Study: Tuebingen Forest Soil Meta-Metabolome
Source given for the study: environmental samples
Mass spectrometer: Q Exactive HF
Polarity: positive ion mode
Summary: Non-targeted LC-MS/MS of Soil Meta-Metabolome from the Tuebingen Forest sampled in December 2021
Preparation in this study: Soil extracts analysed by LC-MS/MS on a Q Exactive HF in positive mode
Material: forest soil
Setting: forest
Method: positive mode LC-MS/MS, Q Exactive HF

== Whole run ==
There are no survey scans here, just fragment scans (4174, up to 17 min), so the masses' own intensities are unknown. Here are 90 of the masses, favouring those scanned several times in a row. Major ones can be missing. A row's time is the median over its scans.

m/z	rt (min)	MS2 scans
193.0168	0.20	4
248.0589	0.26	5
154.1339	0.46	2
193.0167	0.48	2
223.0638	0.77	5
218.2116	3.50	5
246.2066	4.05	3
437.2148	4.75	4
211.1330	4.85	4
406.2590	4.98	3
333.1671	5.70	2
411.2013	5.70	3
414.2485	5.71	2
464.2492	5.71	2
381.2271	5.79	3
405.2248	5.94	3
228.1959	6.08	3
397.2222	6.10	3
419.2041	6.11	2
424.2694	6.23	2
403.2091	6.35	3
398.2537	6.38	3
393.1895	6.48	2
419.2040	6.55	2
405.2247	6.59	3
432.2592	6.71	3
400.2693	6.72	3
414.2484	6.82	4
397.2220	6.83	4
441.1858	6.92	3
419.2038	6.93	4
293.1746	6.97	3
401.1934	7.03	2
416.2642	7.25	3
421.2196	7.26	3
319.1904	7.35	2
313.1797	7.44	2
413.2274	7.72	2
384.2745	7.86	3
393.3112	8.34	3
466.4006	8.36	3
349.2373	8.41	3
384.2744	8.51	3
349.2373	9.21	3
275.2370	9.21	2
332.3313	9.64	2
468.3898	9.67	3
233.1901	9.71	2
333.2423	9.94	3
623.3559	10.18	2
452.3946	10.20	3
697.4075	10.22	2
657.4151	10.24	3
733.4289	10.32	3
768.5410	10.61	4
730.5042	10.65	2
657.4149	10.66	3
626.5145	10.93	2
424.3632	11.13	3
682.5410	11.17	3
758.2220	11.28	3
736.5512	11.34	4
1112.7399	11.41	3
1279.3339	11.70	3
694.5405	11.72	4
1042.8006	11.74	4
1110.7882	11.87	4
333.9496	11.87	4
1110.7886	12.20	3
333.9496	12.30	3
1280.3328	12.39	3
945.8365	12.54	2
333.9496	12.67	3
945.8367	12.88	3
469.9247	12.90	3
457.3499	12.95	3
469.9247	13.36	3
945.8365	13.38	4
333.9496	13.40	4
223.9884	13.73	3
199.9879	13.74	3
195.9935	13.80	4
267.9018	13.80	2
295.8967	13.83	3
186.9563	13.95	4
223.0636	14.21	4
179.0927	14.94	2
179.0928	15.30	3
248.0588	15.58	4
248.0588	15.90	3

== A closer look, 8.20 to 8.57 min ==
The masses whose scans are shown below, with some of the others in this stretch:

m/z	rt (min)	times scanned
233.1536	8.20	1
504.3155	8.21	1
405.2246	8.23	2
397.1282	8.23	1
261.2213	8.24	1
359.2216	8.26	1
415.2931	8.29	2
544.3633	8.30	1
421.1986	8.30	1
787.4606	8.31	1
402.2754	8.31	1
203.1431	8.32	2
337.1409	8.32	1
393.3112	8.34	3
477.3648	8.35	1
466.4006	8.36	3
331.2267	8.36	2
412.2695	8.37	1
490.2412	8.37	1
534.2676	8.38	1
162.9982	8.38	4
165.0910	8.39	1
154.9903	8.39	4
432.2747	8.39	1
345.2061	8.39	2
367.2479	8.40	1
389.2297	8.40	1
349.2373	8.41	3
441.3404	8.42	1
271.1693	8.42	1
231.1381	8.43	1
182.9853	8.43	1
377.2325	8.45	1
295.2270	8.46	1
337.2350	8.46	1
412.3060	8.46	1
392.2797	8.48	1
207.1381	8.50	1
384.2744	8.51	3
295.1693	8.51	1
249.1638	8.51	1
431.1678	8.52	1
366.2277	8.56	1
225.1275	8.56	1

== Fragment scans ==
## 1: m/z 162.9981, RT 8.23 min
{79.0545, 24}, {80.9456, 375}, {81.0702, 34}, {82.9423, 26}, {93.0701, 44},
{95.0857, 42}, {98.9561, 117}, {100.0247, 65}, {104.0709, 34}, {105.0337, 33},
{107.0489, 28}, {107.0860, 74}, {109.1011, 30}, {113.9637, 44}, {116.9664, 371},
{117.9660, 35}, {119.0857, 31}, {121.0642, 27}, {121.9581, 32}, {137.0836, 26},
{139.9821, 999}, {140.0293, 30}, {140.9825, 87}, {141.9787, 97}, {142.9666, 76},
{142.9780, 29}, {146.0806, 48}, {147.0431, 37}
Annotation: Reads as inorganic or metal-containing ion. Estimated probability 0.80.

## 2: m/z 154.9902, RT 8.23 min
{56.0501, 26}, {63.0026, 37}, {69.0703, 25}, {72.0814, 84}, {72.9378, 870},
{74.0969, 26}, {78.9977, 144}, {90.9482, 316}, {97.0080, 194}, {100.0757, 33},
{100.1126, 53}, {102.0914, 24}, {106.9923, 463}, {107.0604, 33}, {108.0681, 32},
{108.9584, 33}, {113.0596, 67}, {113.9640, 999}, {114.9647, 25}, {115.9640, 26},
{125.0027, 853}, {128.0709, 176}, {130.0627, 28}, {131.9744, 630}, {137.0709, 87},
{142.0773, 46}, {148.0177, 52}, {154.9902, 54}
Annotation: Reads as iron adduct ion (FeC4H7N2O+). Estimated probability 0.90.

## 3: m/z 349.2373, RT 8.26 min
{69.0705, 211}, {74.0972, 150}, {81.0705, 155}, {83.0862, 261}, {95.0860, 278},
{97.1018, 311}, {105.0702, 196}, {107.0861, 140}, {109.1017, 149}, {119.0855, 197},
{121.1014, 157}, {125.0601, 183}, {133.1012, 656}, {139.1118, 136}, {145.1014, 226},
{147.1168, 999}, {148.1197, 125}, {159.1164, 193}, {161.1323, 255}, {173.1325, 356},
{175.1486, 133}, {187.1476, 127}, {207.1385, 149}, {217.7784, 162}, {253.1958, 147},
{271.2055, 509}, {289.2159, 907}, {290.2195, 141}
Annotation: Likely formula C21H32O4 ([M+H]+, ion C21H33O4+). Estimated probability 0.86.
Peak formulas, by exact mass: 69.0705 = C5H9+; 81.0705 = C6H9+; 83.0862 = C6H11+; 95.0860 = C7H11+; 97.1018 = C7H13+; 105.0702 = C8H9+; 107.0861 = C8H11+; 109.1017 = C8H13+; 119.0855 = C9H11+; 125.0601 = C7H9O2+; 139.1118 = C9H15O+; 145.1014 = C11H13+; 147.1168 = C11H15+; 159.1164 = C12H15+; 161.1323 = C12H17+; 173.1325 = C13H17+; 175.1486 = C13H19+; 187.1476 = C14H19+; 207.1385 = C13H19O2+; 253.1958 = C19H25+; 271.2055 = C19H27O+ (loss of C2H6O3); 289.2159 = C19H29O2+ (loss of C2H4O2)

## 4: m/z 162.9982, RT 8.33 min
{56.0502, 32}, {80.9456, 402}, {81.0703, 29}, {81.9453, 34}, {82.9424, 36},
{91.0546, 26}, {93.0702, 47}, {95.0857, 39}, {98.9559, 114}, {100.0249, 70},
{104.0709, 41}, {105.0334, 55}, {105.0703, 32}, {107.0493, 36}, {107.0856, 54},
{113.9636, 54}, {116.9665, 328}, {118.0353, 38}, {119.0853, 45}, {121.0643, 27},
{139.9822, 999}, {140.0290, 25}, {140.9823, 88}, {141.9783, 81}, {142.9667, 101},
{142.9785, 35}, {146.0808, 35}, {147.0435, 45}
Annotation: Reads as inorganic or metal-containing ion. Estimated probability 0.80.

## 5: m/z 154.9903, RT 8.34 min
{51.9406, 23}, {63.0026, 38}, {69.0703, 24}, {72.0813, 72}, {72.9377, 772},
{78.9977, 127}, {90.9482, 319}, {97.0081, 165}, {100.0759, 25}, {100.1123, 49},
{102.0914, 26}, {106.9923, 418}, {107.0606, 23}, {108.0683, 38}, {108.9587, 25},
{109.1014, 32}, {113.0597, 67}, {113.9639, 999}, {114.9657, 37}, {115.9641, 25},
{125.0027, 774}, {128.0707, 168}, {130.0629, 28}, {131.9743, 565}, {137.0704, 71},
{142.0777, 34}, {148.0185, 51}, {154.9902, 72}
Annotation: Reads as iron adduct ion (FeC4H7N2O+). Estimated probability 0.90.

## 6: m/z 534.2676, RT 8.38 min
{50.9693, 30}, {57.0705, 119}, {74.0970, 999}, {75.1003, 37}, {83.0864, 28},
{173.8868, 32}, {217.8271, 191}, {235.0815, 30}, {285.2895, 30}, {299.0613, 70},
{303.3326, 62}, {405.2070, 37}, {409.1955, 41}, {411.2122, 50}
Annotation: Ion formula probably C26H41NNaO9+. This ion alone may not settle the call. Estimated probability 0.56.
Peak formulas, by exact mass: 57.0705 = C4H9+; 74.0970 = C4H12N+

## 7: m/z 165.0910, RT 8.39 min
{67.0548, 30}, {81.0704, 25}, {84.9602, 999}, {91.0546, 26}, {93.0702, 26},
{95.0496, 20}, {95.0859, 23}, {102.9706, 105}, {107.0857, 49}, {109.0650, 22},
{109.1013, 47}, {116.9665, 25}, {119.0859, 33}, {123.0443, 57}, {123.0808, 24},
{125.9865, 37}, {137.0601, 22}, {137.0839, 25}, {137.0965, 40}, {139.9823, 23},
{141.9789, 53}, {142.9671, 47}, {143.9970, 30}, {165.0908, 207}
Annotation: Ion formula C10H13O2+; adduct and structure open. Some main peaks are unassigned, so the spectrum may be mixed.

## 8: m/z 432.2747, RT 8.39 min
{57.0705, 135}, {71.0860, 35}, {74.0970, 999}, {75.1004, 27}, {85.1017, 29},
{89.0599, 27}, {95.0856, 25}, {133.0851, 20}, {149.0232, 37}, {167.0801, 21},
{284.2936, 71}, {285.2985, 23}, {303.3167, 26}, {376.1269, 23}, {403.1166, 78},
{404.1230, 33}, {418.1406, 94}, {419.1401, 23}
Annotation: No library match. Formula candidates: C25H38NO5+ 0.40. Small ions: 74.0970 C4H12N+.

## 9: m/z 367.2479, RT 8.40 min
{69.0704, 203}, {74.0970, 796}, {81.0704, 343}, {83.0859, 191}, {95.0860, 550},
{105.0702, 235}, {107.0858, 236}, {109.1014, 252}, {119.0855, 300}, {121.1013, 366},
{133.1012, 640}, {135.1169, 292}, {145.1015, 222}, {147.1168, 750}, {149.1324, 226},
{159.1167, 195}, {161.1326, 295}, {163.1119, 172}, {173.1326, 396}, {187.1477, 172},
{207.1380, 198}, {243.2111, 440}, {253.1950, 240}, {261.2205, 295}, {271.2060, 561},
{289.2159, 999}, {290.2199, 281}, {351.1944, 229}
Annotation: Likely formula C21H34O5 ([M+H]+, ion C21H35O5+). Estimated probability 0.97. Class: Prenol lipids.
Peak formulas, by exact mass: 69.0704 = C5H9+; 81.0704 = C6H9+; 83.0859 = C6H11+; 95.0860 = C7H11+; 105.0702 = C8H9+; 107.0858 = C8H11+; 109.1014 = C8H13+; 119.0855 = C9H11+; 135.1169 = C10H15+; 145.1015 = C11H13+; 147.1168 = C11H15+; 149.1324 = C11H17+; 159.1167 = C12H15+; 161.1326 = C12H17+; 163.1119 = C11H15O+; 173.1326 = C13H17+; 187.1477 = C14H19+; 207.1380 = C13H19O2+; 243.2111 = C18H27+; 253.1950 = C19H25+; 271.2060 = C19H27O+; 289.2159 = C19H29O2+ (loss of C2H6O3)

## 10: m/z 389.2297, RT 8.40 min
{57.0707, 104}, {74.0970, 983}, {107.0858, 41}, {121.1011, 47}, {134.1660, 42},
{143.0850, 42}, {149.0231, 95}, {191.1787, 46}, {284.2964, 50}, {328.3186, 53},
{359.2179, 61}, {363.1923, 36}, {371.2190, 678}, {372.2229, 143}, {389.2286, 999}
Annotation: Elutes with scan 9, and the two masses fit one molecule, C21H34O5, as [M+H]+ there and [M+Na]+ here. The ion is then C21H34NaO5+.

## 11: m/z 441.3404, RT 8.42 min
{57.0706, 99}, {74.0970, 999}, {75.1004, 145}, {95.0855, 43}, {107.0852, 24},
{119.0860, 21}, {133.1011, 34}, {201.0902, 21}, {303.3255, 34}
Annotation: Ion formula C25H46NO5+; adduct and structure open. What was isolated is the M+1 isotope of that ion. Estimated probability 0.92.

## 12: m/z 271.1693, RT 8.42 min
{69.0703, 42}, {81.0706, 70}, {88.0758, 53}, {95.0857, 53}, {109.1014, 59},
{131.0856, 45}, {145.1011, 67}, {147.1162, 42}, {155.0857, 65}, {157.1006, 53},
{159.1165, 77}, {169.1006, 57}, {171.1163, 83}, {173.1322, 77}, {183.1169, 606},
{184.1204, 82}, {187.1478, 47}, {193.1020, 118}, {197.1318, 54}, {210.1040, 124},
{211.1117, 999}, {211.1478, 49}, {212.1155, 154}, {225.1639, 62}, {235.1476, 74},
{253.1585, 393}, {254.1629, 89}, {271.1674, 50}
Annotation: Likely formula C18H22O2 ([M+H]+, ion C18H23O2+). Estimated probability 0.72.
Peak formulas, by exact mass: 69.0703 = C5H9+; 81.0706 = C6H9+; 95.0857 = C7H11+; 109.1014 = C8H13+; 131.0856 = C10H11+; 145.1011 = C11H13+; 147.1162 = C11H15+; 155.0857 = C12H11+; 157.1006 = C12H13+; 159.1165 = C12H15+; 169.1006 = C13H13+; 171.1163 = C13H15+; 173.1322 = C13H17+ (loss of C5H6O2); 183.1169 = C14H15+ (loss of C4H8O2); 187.1478 = C14H19+ (loss of C4H4O2); 193.1020 = C15H13+; 210.1040 = C15H14O+•; 211.1117 = C15H15O+ (loss of C3H8O); 211.1478 = C16H19+ (loss of C2H4O2); 225.1639 = C17H21+ (loss of CH2O2); 253.1585 = C18H21O+ (loss of H2O); 271.1674 = precursor

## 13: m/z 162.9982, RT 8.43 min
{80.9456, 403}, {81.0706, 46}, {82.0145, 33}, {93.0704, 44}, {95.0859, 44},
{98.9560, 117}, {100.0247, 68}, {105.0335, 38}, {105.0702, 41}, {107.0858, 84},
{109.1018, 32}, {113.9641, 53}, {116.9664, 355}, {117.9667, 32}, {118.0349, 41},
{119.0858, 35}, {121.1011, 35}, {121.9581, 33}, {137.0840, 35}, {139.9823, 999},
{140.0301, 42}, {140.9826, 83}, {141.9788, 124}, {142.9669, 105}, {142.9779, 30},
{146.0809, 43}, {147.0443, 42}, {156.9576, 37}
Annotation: Reads as inorganic or metal-containing ion. Estimated probability 0.80.

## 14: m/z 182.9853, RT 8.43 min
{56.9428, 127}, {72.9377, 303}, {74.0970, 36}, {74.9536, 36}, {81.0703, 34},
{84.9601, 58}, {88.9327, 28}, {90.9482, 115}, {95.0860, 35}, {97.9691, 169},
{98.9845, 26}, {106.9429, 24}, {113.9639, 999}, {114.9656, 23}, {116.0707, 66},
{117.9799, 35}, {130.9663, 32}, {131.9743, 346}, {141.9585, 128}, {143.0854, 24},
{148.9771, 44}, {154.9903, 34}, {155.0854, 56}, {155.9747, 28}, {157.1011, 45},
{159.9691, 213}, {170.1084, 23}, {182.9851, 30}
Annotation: Reads as inorganic or metal-containing ion. Estimated probability 0.80.

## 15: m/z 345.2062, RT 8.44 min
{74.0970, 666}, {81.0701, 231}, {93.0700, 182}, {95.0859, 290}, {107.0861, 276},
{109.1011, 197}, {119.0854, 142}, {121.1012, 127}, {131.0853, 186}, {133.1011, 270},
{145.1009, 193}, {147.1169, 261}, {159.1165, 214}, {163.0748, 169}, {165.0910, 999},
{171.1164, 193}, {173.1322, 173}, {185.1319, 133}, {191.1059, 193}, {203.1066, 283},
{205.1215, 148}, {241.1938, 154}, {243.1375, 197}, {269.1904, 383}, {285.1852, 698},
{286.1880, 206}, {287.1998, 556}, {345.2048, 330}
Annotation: Likely formula C21H28O4 ([M+H]+, ion C21H29O4+). Estimated probability 0.76.
Peak formulas, by exact mass: 81.0701 = C6H9+; 93.0700 = C7H9+; 95.0859 = C7H11+; 107.0861 = C8H11+; 109.1011 = C8H13+; 119.0854 = C9H11+; 131.0853 = C10H11+; 145.1009 = C11H13+; 147.1169 = C11H15+; 159.1165 = C12H15+; 163.0748 = C10H11O2+; 165.0910 = C10H13O2+; 171.1164 = C13H15+; 173.1322 = C13H17+; 185.1319 = C14H17+; 203.1066 = C13H15O2+; 243.1375 = C16H19O2+; 269.1904 = C19H25O+ (loss of C2H4O3); 285.1852 = C19H25O2+ (loss of C2H4O2); 345.2048 = precursor

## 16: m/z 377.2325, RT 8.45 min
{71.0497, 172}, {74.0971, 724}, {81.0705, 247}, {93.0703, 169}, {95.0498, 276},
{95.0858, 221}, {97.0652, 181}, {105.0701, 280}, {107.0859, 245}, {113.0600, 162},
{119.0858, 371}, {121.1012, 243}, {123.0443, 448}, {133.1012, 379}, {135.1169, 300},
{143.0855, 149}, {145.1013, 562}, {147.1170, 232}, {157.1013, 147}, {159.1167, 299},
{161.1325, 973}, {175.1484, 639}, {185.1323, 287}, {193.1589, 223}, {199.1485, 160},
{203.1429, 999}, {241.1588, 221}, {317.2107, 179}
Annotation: Ion formula C22H33O5+; adduct and structure open. Estimated probability 1.00.
Peak formulas, by exact mass: 71.0497 = C4H7O+; 81.0705 = C6H9+; 93.0703 = C7H9+; 95.0498 = C6H7O+; 95.0858 = C7H11+; 97.0652 = C6H9O+; 105.0701 = C8H9+; 107.0859 = C8H11+; 113.0600 = C6H9O2+; 119.0858 = C9H11+; 123.0443 = C7H7O2+; 135.1169 = C10H15+; 143.0855 = C11H11+; 145.1013 = C11H13+; 147.1170 = C11H15+; 157.1013 = C12H13+; 159.1167 = C12H15+; 161.1325 = C12H17+; 175.1484 = C13H19+; 185.1323 = C14H17+; 193.1589 = C13H21O+; 199.1485 = C15H19+; 203.1429 = C14H19O+; 241.1588 = C17H21O+

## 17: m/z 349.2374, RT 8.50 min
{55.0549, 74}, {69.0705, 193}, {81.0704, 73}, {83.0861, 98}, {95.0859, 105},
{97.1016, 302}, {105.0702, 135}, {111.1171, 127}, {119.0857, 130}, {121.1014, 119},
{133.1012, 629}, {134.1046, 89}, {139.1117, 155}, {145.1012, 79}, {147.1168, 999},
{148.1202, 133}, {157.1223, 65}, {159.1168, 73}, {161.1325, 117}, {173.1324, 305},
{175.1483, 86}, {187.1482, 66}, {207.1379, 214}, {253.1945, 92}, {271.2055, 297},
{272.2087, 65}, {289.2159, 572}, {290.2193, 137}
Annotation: Elutes with scan 9, and the two masses fit one molecule, C21H34O5, as [M+H]+ there and [M+H-H2O]+ here. That would make the ion C21H33O4+.
Peak formulas, by exact mass: 55.0549 = C4H7+; 69.0705 = C5H9+; 81.0704 = C6H9+; 83.0861 = C6H11+; 95.0859 = C7H11+; 97.1016 = C7H13+; 105.0702 = C8H9+; 111.1171 = C8H15+; 119.0857 = C9H11+; 139.1117 = C9H15O+; 145.1012 = C11H13+; 147.1168 = C11H15+; 157.1223 = C9H17O2+; 159.1168 = C12H15+; 161.1325 = C12H17+; 173.1324 = C13H17+; 175.1483 = C13H19+; 187.1482 = C14H19+; 207.1379 = C13H19O2+; 271.2055 = C19H27O+ (loss of C2H6O3); 289.2159 = C19H29O2+ (loss of C2H4O2)

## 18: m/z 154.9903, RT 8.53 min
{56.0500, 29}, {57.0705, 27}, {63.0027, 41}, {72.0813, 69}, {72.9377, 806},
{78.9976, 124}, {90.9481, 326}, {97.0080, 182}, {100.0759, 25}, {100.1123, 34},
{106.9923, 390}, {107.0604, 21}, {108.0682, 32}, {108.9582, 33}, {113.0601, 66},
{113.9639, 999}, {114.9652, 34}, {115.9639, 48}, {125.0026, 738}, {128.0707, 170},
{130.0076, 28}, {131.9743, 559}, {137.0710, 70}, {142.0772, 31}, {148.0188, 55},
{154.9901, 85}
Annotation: Reads as iron adduct ion (FeC4H7N2O+). Estimated probability 0.90.

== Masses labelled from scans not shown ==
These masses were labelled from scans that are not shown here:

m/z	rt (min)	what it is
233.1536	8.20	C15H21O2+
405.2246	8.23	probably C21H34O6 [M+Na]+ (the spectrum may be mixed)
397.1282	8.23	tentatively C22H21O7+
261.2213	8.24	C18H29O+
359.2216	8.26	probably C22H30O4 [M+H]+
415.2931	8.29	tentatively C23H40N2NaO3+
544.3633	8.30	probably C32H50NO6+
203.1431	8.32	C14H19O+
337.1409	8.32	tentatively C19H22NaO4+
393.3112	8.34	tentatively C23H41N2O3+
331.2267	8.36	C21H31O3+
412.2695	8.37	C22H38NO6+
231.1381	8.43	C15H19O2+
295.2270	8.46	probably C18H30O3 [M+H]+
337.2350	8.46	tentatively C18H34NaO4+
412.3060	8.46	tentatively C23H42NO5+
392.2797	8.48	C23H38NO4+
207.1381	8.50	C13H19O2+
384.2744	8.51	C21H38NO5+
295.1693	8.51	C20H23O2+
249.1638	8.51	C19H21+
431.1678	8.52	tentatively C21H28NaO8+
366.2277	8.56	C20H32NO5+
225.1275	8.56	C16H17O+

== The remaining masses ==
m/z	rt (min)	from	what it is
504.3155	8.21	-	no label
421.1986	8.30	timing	probably [M+K]+ of the molecule that gives 405.2246 (C21H34O6)
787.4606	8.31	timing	probably [2M+Na]+ of the molecule that gives 405.2246 (C21H34O6)
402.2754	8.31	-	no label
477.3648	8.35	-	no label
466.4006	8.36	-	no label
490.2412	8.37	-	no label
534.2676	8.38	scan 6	tentatively C26H41NNaO9+
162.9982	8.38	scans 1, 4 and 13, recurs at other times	probably an inorganic or metal-containing ion (perhaps background, or a peak's tail)
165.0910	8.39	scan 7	probably C10H13O2+ (the spectrum may be mixed)
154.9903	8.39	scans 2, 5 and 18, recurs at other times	probably an iron adduct ion (perhaps background, or a peak's tail)
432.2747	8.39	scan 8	no label
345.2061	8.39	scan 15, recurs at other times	probably C21H28O4 [M+H]+ (perhaps background, or a peak's tail)
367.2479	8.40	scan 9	probably C21H34O5 [M+H]+
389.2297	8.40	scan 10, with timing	probably [M+Na]+ of the molecule that gives 367.2479 (C21H34O5)
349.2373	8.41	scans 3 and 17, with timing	probably [M+H-H2O]+ of the molecule that gives 367.2479 (C21H34O5)
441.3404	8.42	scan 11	perhaps an isotope peak of C25H46NO5+
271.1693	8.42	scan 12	probably C18H22O2 [M+H]+
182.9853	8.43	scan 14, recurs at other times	probably an inorganic or metal-containing ion (perhaps background, or a peak's tail)
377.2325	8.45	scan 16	C22H33O5+

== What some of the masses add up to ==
- At 8.23 min, 3 masses probably come from one molecule, C21H34O6: 405.2246 [M+Na]+, 421.1986 [M+K]+ and 787.4606 [2M+Na]+.
- At 8.40 min, 3 masses probably come from one molecule, C21H34O5: 367.2479 [M+H]+, 389.2297 [M+Na]+ and 349.2373 [M+H-H2O]+.